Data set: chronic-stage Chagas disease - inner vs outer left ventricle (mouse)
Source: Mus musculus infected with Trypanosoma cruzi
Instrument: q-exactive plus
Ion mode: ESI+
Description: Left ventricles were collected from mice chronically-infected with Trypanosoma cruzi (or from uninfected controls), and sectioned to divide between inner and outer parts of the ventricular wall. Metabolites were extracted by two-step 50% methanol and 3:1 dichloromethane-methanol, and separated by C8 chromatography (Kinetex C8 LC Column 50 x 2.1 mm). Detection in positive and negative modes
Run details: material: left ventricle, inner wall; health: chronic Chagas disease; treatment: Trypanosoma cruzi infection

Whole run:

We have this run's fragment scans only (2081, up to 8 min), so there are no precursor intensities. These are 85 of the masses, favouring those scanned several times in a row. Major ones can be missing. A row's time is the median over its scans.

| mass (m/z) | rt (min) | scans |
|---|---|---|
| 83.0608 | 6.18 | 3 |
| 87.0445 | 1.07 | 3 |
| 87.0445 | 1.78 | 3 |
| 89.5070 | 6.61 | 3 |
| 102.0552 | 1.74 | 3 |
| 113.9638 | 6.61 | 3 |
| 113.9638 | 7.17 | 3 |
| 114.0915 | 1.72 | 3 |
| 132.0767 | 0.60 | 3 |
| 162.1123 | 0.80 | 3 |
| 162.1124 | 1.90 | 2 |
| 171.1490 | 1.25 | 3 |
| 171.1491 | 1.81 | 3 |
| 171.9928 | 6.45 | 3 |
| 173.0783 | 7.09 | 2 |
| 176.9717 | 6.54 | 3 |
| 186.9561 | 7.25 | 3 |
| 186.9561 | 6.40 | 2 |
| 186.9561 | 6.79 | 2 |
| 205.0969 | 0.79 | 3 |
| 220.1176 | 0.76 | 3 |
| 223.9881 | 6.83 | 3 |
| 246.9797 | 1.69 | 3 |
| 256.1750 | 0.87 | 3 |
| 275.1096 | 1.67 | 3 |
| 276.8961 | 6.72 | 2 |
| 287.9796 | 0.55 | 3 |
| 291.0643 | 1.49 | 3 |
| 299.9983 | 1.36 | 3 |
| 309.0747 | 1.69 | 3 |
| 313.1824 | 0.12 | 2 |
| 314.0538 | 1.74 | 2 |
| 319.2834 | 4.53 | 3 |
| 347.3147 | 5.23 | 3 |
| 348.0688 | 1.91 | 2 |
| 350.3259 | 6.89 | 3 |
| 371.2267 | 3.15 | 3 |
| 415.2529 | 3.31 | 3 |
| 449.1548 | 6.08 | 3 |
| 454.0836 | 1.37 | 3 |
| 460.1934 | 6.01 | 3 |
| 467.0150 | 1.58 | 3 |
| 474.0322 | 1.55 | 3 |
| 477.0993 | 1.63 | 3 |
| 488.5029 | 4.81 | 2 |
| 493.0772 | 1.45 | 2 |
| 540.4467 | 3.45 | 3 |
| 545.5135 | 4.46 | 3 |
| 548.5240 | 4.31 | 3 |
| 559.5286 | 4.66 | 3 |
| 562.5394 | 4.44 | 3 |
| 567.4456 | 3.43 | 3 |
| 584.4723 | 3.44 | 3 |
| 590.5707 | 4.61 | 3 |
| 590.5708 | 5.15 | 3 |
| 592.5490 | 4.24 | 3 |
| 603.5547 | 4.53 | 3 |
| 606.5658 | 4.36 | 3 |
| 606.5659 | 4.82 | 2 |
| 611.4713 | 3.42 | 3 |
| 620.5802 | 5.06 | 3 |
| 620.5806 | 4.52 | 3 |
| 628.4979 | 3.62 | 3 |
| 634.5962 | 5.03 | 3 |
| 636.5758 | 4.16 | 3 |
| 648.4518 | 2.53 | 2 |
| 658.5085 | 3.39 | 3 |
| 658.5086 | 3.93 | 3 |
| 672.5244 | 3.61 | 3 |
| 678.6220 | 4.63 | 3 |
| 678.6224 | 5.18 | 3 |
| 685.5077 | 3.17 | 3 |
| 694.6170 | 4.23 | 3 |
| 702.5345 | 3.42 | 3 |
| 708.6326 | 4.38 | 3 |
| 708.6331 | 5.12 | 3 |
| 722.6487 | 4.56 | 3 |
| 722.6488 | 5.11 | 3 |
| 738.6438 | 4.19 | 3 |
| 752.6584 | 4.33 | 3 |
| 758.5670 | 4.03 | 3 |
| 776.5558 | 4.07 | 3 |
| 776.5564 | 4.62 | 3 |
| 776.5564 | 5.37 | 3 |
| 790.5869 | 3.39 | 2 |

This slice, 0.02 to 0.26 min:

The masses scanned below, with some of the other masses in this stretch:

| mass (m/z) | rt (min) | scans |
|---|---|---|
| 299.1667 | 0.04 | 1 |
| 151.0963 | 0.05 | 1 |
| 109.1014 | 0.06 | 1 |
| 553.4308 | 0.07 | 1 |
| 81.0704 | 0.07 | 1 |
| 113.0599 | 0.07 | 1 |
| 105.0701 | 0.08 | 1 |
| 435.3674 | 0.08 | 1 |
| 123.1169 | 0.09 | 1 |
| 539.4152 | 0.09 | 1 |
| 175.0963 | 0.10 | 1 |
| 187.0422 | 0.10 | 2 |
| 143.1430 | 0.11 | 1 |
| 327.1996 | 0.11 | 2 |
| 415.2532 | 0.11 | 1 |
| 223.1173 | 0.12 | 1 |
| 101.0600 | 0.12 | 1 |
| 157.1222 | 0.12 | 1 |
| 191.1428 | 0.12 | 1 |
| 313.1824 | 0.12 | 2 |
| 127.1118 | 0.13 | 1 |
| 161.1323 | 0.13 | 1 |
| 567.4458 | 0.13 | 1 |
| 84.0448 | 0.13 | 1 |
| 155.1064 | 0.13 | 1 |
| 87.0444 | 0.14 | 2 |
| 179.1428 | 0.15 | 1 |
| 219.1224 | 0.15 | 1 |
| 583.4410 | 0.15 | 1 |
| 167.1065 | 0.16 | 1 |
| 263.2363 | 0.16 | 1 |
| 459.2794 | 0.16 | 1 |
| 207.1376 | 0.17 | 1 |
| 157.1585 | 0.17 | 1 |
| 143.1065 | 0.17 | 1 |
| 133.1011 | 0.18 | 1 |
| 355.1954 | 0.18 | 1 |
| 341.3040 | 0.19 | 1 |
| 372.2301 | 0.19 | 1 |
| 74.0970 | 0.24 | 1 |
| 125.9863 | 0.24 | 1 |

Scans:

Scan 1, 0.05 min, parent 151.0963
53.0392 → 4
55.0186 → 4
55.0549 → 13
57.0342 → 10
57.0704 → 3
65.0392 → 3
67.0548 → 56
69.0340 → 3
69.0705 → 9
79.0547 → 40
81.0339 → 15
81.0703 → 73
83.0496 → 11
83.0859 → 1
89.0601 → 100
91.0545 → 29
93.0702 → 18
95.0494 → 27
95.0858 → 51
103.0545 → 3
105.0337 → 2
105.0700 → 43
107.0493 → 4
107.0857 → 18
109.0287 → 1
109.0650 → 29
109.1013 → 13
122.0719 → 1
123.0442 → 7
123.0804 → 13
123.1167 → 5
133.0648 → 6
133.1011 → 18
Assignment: Tentatively Triethylene glycol, OCCOCCOCCO or a related isomer (C6H14O4, [M+H]+).

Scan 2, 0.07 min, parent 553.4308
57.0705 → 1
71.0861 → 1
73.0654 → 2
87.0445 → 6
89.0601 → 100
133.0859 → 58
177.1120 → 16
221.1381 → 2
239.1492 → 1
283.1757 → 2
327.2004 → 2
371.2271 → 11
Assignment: C29H61O9+; most likely C29H60O9 as [M+H]+. No structure assigned. Estimated probability 0.82.
Peak assignments: 87.0445 C4H7O2+; 89.0601 C4H9O2+; 371.2271 C16H35O9+
Structure candidates for C29H60O9 [M+H]+, most likely first: CCCCCCCCCCCC(C)OCCOCCOCCOCCOCCOCCOCCOCCO 0.14; CCCCCCCCCCCCCOCCOCCOCCOCCOCCOCCOCCOCCO 0.11; not listed 0.75

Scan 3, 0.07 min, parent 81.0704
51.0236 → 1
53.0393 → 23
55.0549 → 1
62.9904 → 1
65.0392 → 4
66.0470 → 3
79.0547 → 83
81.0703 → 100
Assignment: Mass differences fit C2H4 to 53.0393. Low-mass fragments fit 79.0547 C6H7+, 53.0393 C4H5+.

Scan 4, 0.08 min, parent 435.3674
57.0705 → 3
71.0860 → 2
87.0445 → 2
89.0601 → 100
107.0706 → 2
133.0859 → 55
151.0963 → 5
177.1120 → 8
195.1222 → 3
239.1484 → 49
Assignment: Tentatively CCCCCCCCCCCCCCOCCOCCOCCOCCOCCO or a related isomer (C24H50O6, [M+H]+). Estimated probability 0.52.
Peak assignments: 151.0963 C6H15O4+; 239.1484 C10H23O6+
Structure candidates for C24H50O6 [M+H]+, most likely first: CCCCCCCCCCCCCCOCCOCCOCCOCCOCCO 0.33; CCCCCCCCCCCCC(C)OCCOCCOCCOCCOCCO (in silico) 0.03; not listed 0.64

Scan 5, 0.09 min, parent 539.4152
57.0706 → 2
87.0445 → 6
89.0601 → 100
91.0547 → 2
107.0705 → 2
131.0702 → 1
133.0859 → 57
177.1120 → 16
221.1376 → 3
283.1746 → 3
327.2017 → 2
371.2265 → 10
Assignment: Tentatively Octaethylene glycol monododecyl ether, CCCCCCCCCCCCOCCOCCOCCOCCOCCOCCOCCOCCO or a related isomer (C28H58O9, [M+H]+). Estimated probability 0.52.
Peak assignments: 87.0445 C4H7O2+; 89.0601 C4H9O2+; 371.2265 C16H35O9+
Structure candidates for C28H58O9 [M+H]+, most likely first: Octaethylene glycol monododecyl ether, CCCCCCCCCCCCOCCOCCOCCOCCOCCOCCOCCOCCO 0.46; not listed 0.54

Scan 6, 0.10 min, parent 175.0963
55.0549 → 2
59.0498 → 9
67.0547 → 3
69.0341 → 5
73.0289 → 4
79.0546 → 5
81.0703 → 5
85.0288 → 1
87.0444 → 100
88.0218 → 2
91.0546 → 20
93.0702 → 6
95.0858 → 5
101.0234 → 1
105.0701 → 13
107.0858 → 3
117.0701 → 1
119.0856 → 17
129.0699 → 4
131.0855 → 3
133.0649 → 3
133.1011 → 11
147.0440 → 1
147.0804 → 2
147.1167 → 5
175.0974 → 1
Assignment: C8H15O4+; most likely C8H14O4 as [M+H]+. No structure assigned. Estimated probability 0.80.
Peak assignments: 59.0498 C3H7O+; 69.0341 C4H5O+; 79.0546 C6H7+; 81.0703 C6H9+ loss of C2H6O4; 87.0444 C4H7O2+ loss of C4H8O2; 91.0546 C7H7+; 93.0702 C7H9+; 95.0858 C7H11+ loss of CH4O4; 175.0974 precursor

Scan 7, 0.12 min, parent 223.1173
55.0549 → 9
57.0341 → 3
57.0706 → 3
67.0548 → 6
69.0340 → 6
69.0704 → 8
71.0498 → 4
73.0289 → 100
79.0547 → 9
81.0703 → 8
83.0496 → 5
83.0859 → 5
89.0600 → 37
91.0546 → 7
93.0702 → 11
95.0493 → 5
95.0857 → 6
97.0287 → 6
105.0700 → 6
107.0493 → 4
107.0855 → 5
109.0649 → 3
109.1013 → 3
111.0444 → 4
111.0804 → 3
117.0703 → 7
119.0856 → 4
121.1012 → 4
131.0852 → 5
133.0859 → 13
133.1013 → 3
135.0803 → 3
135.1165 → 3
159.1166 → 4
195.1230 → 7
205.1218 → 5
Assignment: Tentatively 2-[2-[2-(2-hydroxyethoxy)ethoxy]ethoxy]ethyl formate, O=COCCOCCOCCOCCO or a related isomer (C9H18O6, [M+H]+). Estimated probability 0.52.
Peak assignments: 55.0549 C4H7+; 67.0548 C5H7+; 69.0340 C4H5O+; 69.0704 C5H9+; 71.0498 C4H7O+; 73.0289 C3H5O2+; 79.0547 C6H7+; 81.0703 C6H9+; 83.0496 C5H7O+; 83.0859 C6H11+; 89.0600 C4H9O2+; 91.0546 C7H7+; 93.0702 C7H9+; 95.0493 C6H7O+; 95.0857 C7H11+; 97.0287 C5H5O2+; 105.0700 C8H9+; 107.0493 C7H7O+; 107.0855 C8H11+; 195.1230 C8H19O5+ loss of CO
Structure candidates for C9H18O6 [M+H]+, most likely first: 2-[2-[2-(2-hydroxyethoxy)ethoxy]ethoxy]ethyl formate, O=COCCOCCOCCOCCO 0.41; not listed 0.59

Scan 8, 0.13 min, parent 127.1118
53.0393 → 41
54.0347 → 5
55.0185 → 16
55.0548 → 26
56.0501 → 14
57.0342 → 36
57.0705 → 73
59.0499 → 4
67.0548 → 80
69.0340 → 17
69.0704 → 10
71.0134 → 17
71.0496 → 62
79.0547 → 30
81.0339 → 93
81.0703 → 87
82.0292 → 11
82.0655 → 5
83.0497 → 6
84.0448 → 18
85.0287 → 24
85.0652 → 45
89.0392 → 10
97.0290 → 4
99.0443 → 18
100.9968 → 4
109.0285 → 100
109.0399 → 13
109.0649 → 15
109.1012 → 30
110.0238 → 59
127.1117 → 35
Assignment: C8H15O+; most likely C8H14O as [M+H]+. No structure assigned. Estimated probability 0.93.
Peak assignments: 53.0393 C4H5+ loss of C4H10O; 55.0185 C3H3O+ loss of C5H12; 55.0548 C4H7+ loss of C4H8O; 57.0342 C3H5O+ loss of C5H10; 57.0705 C4H9+ loss of C4H6O; 59.0499 C3H7O+ loss of C5H8; 67.0548 C5H7+ loss of C3H8O; 69.0340 C4H5O+ loss of C4H10; 69.0704 C5H9+ loss of C3H6O; 71.0496 C4H7O+ loss of C4H8; 79.0547 C6H7+; 81.0703 C6H9+ loss of C2H6O; 83.0497 C5H7O+ loss of C3H8; 85.0652 C5H9O+ loss of C3H6; 109.1012 C8H13+ loss of H2O; 127.1117 precursor
Structure candidates for C8H14O [M+H]+, most likely first: Oct-1-en-3-one, C=CC(=O)CCCCC 0.27; 3-ethenylhex-1-en-3-ol, C=CC(O)(C=C)CCC 0.05; octa-1,5-dien-4-ol, C=CCC(O)C=CCC 0.04; 4-methylhepta-1,6-dien-4-ol, C=CCC(C)(O)CC=C 0.04; not listed 0.60

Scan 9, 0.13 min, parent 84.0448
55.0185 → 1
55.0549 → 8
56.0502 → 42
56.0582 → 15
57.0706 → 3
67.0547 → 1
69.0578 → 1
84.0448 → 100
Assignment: Mass differences fit CO to 56.0502. Low-mass fragments fit 56.0502 C3H6N+.

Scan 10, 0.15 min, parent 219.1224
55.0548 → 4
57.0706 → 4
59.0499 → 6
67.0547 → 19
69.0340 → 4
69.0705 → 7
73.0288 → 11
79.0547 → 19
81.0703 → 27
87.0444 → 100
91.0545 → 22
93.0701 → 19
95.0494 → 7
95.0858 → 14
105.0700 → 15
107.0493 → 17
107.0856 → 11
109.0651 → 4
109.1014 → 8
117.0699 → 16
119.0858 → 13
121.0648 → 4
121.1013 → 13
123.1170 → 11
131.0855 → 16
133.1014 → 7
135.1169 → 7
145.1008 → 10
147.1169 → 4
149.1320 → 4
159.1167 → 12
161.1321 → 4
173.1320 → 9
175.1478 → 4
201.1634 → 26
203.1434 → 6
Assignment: C10H19O5+; most likely C10H18O5 as [M+H]+. No structure assigned. Estimated probability 0.72.
Peak assignments: 55.0548 C4H7+; 59.0499 C3H7O+; 67.0547 C5H7+; 69.0705 C5H9+; 73.0288 C3H5O2+; 79.0547 C6H7+; 81.0703 C6H9+; 87.0444 C4H7O2+; 91.0545 C7H7+; 93.0701 C7H9+; 95.0494 C6H7O+; 95.0858 C7H11+; 105.0700 C8H9+; 107.0493 C7H7O+; 107.0856 C8H11+; 109.1014 C8H13+; 117.0699 C9H9+; 119.0858 C9H11+; 121.1013 C9H13+; 123.1170 C9H15+ loss of CH4O5

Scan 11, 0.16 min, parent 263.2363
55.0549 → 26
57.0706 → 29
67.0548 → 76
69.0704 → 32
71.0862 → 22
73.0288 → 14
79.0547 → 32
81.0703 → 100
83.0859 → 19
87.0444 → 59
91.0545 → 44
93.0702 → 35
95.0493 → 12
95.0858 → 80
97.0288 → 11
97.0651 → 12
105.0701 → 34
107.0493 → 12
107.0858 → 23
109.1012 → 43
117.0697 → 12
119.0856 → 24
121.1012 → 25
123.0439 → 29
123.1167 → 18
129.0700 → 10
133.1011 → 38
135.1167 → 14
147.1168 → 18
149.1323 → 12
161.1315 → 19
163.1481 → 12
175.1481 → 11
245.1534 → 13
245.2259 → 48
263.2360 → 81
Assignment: The ion is C18H31O+. Estimated probability 1.00.
Peak assignments: 55.0549 C4H7+; 57.0706 C4H9+; 67.0548 C5H7+; 69.0704 C5H9+; 71.0862 C5H11+; 79.0547 C6H7+; 81.0703 C6H9+; 83.0859 C6H11+; 91.0545 C7H7+; 93.0702 C7H9+; 95.0493 C6H7O+; 95.0858 C7H11+; 97.0651 C6H9O+; 105.0701 C8H9+; 107.0493 C7H7O+; 107.0858 C8H11+; 109.1012 C8H13+; 117.0697 C9H9+; 119.0856 C9H11+; 121.1012 C9H13+; 123.1167 C9H15+; 135.1167 C10H15+; 147.1168 C11H15+; 149.1323 C11H17+; 163.1481 C12H19+; 175.1481 C13H19+ loss of C5H12O; 245.2259 C18H29+ loss of H2O; 263.2360 precursor

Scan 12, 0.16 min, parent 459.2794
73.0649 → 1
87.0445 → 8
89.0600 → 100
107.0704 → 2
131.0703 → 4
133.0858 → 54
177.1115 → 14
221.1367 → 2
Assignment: [M+H]+ of C20H42O11; probably decaethylene glycol, OCCOCCOCCOCCOCCOCCOCCOCCOCCOCCO or a near isomer. Estimated probability 0.88.
Peak assignments: 87.0445 C4H7O2+; 89.0600 C4H9O2+
Structure candidates for C20H42O11 [M+H]+, most likely first: decaethylene glycol, OCCOCCOCCOCCOCCOCCOCCOCCOCCOCCO 0.46; not listed 0.54

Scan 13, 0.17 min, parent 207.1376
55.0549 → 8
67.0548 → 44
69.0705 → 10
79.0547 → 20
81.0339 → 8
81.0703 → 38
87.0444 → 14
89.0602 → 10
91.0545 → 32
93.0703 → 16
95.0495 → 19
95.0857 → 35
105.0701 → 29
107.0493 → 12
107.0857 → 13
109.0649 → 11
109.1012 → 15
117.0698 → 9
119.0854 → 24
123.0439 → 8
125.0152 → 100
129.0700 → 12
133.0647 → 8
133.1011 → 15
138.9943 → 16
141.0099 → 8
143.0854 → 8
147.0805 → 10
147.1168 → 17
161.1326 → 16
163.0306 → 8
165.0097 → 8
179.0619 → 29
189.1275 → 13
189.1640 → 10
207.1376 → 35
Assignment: The ion is C13H19O2+. A better scan would help confirm this. Estimated probability 0.98.
Peak assignments: 55.0549 C4H7+; 67.0548 C5H7+; 69.0705 C5H9+; 79.0547 C6H7+; 81.0339 C5H5O+; 81.0703 C6H9+; 87.0444 C4H7O2+; 91.0545 C7H7+; 93.0703 C7H9+; 95.0495 C6H7O+; 95.0857 C7H11+; 105.0701 C8H9+; 107.0493 C7H7O+; 107.0857 C8H11+; 109.0649 C7H9O+ loss of C6H10O; 109.1012 C8H13+ loss of C5H6O2; 117.0698 C9H9+ loss of C4H10O2; 119.0854 C9H11+ loss of C4H8O2; 123.0439 C7H7O2+ loss of C6H12; 129.0700 C10H9+; 133.0647 C9H9O+ loss of C4H10O; 143.0854 C11H11+; 147.0805 C10H11O+ loss of C3H8O; 147.1168 C11H15+ loss of C2H4O2; 161.1326 C12H17+ loss of CH2O2; 189.1275 C13H17O+ loss of H2O; 207.1376 precursor

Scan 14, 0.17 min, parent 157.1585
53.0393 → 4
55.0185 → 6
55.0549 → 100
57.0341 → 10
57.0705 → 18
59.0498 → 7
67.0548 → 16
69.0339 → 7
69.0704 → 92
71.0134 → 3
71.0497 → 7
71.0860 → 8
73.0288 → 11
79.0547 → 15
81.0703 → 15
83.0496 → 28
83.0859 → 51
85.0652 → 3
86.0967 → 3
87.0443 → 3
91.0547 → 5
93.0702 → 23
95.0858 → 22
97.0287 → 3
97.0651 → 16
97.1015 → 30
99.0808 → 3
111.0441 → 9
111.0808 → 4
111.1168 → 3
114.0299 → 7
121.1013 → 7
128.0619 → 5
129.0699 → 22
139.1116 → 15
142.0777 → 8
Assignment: C10H21O+; most likely C10H20O as [M+H]+. No structure assigned. Estimated probability 0.97.
Peak assignments: 55.0549 C4H7+; 57.0341 C3H5O+; 57.0705 C4H9+; 59.0498 C3H7O+ loss of C7H14; 67.0548 C5H7+; 69.0704 C5H9+ loss of C5H12O; 71.0497 C4H7O+ loss of C6H14; 71.0860 C5H11+ loss of C5H10O; 81.0703 C6H9+; 83.0859 C6H11+ loss of C4H10O; 95.0858 C7H11+; 97.1015 C7H13+ loss of C3H8O

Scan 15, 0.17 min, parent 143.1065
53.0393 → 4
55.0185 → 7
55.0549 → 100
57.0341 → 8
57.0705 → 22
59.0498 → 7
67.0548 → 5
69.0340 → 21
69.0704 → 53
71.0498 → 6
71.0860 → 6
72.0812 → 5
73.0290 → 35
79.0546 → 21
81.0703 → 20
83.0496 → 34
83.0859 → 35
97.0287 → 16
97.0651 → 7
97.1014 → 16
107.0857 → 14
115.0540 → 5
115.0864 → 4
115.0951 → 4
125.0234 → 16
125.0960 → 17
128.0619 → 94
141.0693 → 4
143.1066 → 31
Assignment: C8H15O2+; most likely C8H14O2 as [M+H]+. No structure assigned. Estimated probability 0.72.
Peak assignments: 53.0393 C4H5+ loss of C4H10O2; 55.0185 C3H3O+ loss of C5H12O; 55.0549 C4H7+ loss of C4H8O2; 57.0341 C3H5O+ loss of C5H10O; 57.0705 C4H9+ loss of C4H6O2; 59.0498 C3H7O+ loss of C5H8O; 67.0548 C5H7+ loss of C3H8O2; 69.0340 C4H5O+ loss of C4H10O; 69.0704 C5H9+ loss of C3H6O2; 71.0498 C4H7O+ loss of C4H8O; 71.0860 C5H11+ loss of C3H4O2; 73.0290 C3H5O2+ loss of C5H10; 79.0546 C6H7+; 81.0703 C6H9+ loss of C2H6O2; 83.0496 C5H7O+ loss of C3H8O; 83.0859 C6H11+ loss of C2H4O2; 97.0651 C6H9O+ loss of C2H6O; 97.1014 C7H13+ loss of CH2O2; 107.0857 C8H11+ loss of 2 H2O; 125.0960 C8H13O+ loss of H2O; 143.1066 precursor
Structure candidates for C8H14O2 [M+H]+, most likely first: gamma-Octanolactone, CCCCC1CCC(=O)O1 0.20; CCCC1CCCC(=O)O1 0.15; 5-butan-2-yloxolan-2-one, CCC(C)C1CCC(=O)O1 0.03; not listed 0.62

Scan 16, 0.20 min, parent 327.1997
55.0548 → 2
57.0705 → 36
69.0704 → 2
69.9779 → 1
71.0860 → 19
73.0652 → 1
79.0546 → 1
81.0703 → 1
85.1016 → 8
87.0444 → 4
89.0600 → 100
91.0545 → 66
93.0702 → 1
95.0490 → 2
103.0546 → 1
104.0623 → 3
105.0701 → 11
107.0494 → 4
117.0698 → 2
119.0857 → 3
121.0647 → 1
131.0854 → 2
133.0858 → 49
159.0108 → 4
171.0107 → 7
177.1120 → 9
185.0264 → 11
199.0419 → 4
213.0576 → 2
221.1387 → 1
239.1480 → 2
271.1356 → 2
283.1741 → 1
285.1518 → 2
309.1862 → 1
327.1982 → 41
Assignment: [M+H]+ of C14H30O8; probably heptaethylene glycol, OCCOCCOCCOCCOCCOCCOCCO or a near isomer. Estimated probability 0.77.
Peak assignments: 57.0705 C4H9+; 71.0860 C5H11+; 85.1016 C6H13+; 89.0600 C4H9O2+; 91.0545 C7H7+; 105.0701 C8H9+; 107.0494 C7H7O+; 327.1982 precursor
Structure candidates for C14H30O8 [M+H]+, most likely first: heptaethylene glycol, OCCOCCOCCOCCOCCOCCOCCO 0.41; not listed 0.59

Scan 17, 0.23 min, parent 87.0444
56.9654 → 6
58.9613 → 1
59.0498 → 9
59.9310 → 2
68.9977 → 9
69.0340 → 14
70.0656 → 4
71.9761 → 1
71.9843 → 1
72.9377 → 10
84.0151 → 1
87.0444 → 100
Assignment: Mass differences fit H2O to 69.0340, CO to 59.0498. Low-mass fragments fit 69.0340 C4H5O+, 59.0498 C3H7O+.

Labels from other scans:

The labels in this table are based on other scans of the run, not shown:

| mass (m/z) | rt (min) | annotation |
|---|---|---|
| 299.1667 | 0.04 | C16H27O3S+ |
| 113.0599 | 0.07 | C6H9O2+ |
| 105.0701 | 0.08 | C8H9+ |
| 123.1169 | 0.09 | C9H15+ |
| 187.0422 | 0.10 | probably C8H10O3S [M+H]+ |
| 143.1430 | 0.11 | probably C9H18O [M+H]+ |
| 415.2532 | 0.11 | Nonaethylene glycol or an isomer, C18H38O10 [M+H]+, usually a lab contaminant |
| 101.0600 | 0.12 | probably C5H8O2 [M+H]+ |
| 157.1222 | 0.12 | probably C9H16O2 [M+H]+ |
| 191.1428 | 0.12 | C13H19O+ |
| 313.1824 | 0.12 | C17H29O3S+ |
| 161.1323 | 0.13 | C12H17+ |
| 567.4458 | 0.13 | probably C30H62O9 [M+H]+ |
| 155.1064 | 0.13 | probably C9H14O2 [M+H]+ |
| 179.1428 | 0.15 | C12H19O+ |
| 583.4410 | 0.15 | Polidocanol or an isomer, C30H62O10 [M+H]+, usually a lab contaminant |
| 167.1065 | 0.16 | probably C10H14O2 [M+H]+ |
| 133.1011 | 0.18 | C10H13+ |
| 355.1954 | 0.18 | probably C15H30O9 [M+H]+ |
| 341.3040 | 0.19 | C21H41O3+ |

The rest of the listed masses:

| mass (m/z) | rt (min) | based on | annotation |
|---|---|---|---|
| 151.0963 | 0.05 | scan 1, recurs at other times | tentatively Triethylene glycol or an isomer, C6H14O4 [M+H]+, usually a lab contaminant (perhaps background, or a peak's tail) |
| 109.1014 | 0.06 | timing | probably [M+H-H2O]+ of the molecule that gives 127.1118 (C8H14O) |
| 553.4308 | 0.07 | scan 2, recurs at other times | probably C29H60O9 [M+H]+ (perhaps background, or a peak's tail) |
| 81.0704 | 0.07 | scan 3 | not assigned |
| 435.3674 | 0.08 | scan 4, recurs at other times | tentatively CCCCCCCCCCCCCCOCCOCCOCCOCCOCCO or an isomer, C24H50O6 [M+H]+, usually a lab contaminant (perhaps background, or a peak's tail) |
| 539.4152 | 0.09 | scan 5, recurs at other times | tentatively Octaethylene glycol monododecyl ether or an isomer, C28H58O9 [M+H]+, usually a lab contaminant (perhaps background, or a peak's tail) |
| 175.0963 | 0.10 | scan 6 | probably C8H14O4 [M+H]+ |
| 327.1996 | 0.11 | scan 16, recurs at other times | likely heptaethylene glycol or an isomer, C14H30O8 [M+H]+, usually a lab contaminant (perhaps background, or a peak's tail) |
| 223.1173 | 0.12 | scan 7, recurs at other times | tentatively 2-[2-[2-(2-hydroxyethoxy)ethoxy]ethoxy]ethyl formate or an isomer, C9H18O6 [M+H]+, usually a lab contaminant (perhaps background, or a peak's tail) |
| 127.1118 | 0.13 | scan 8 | probably C8H14O [M+H]+ |
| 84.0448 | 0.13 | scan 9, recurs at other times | not assigned (perhaps background, or a peak's tail) |
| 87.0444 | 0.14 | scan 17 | not assigned |
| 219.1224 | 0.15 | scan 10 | probably C10H18O5 [M+H]+ |
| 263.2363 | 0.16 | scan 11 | C18H31O+ |
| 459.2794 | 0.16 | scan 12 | likely decaethylene glycol or an isomer, C20H42O11 [M+H]+, usually a lab contaminant |
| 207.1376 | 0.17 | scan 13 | probably C13H19O2+ |
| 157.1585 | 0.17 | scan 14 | probably C10H20O [M+H]+ |
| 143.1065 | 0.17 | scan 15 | probably C8H14O2 [M+H]+ |
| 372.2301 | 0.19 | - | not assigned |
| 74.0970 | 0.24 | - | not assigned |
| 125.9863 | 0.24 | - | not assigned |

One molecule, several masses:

- At 0.13 min, 2 masses probably come from one molecule, C8H14O: 127.1118 [M+H]+ and 109.1014 [M+H-H2O]+.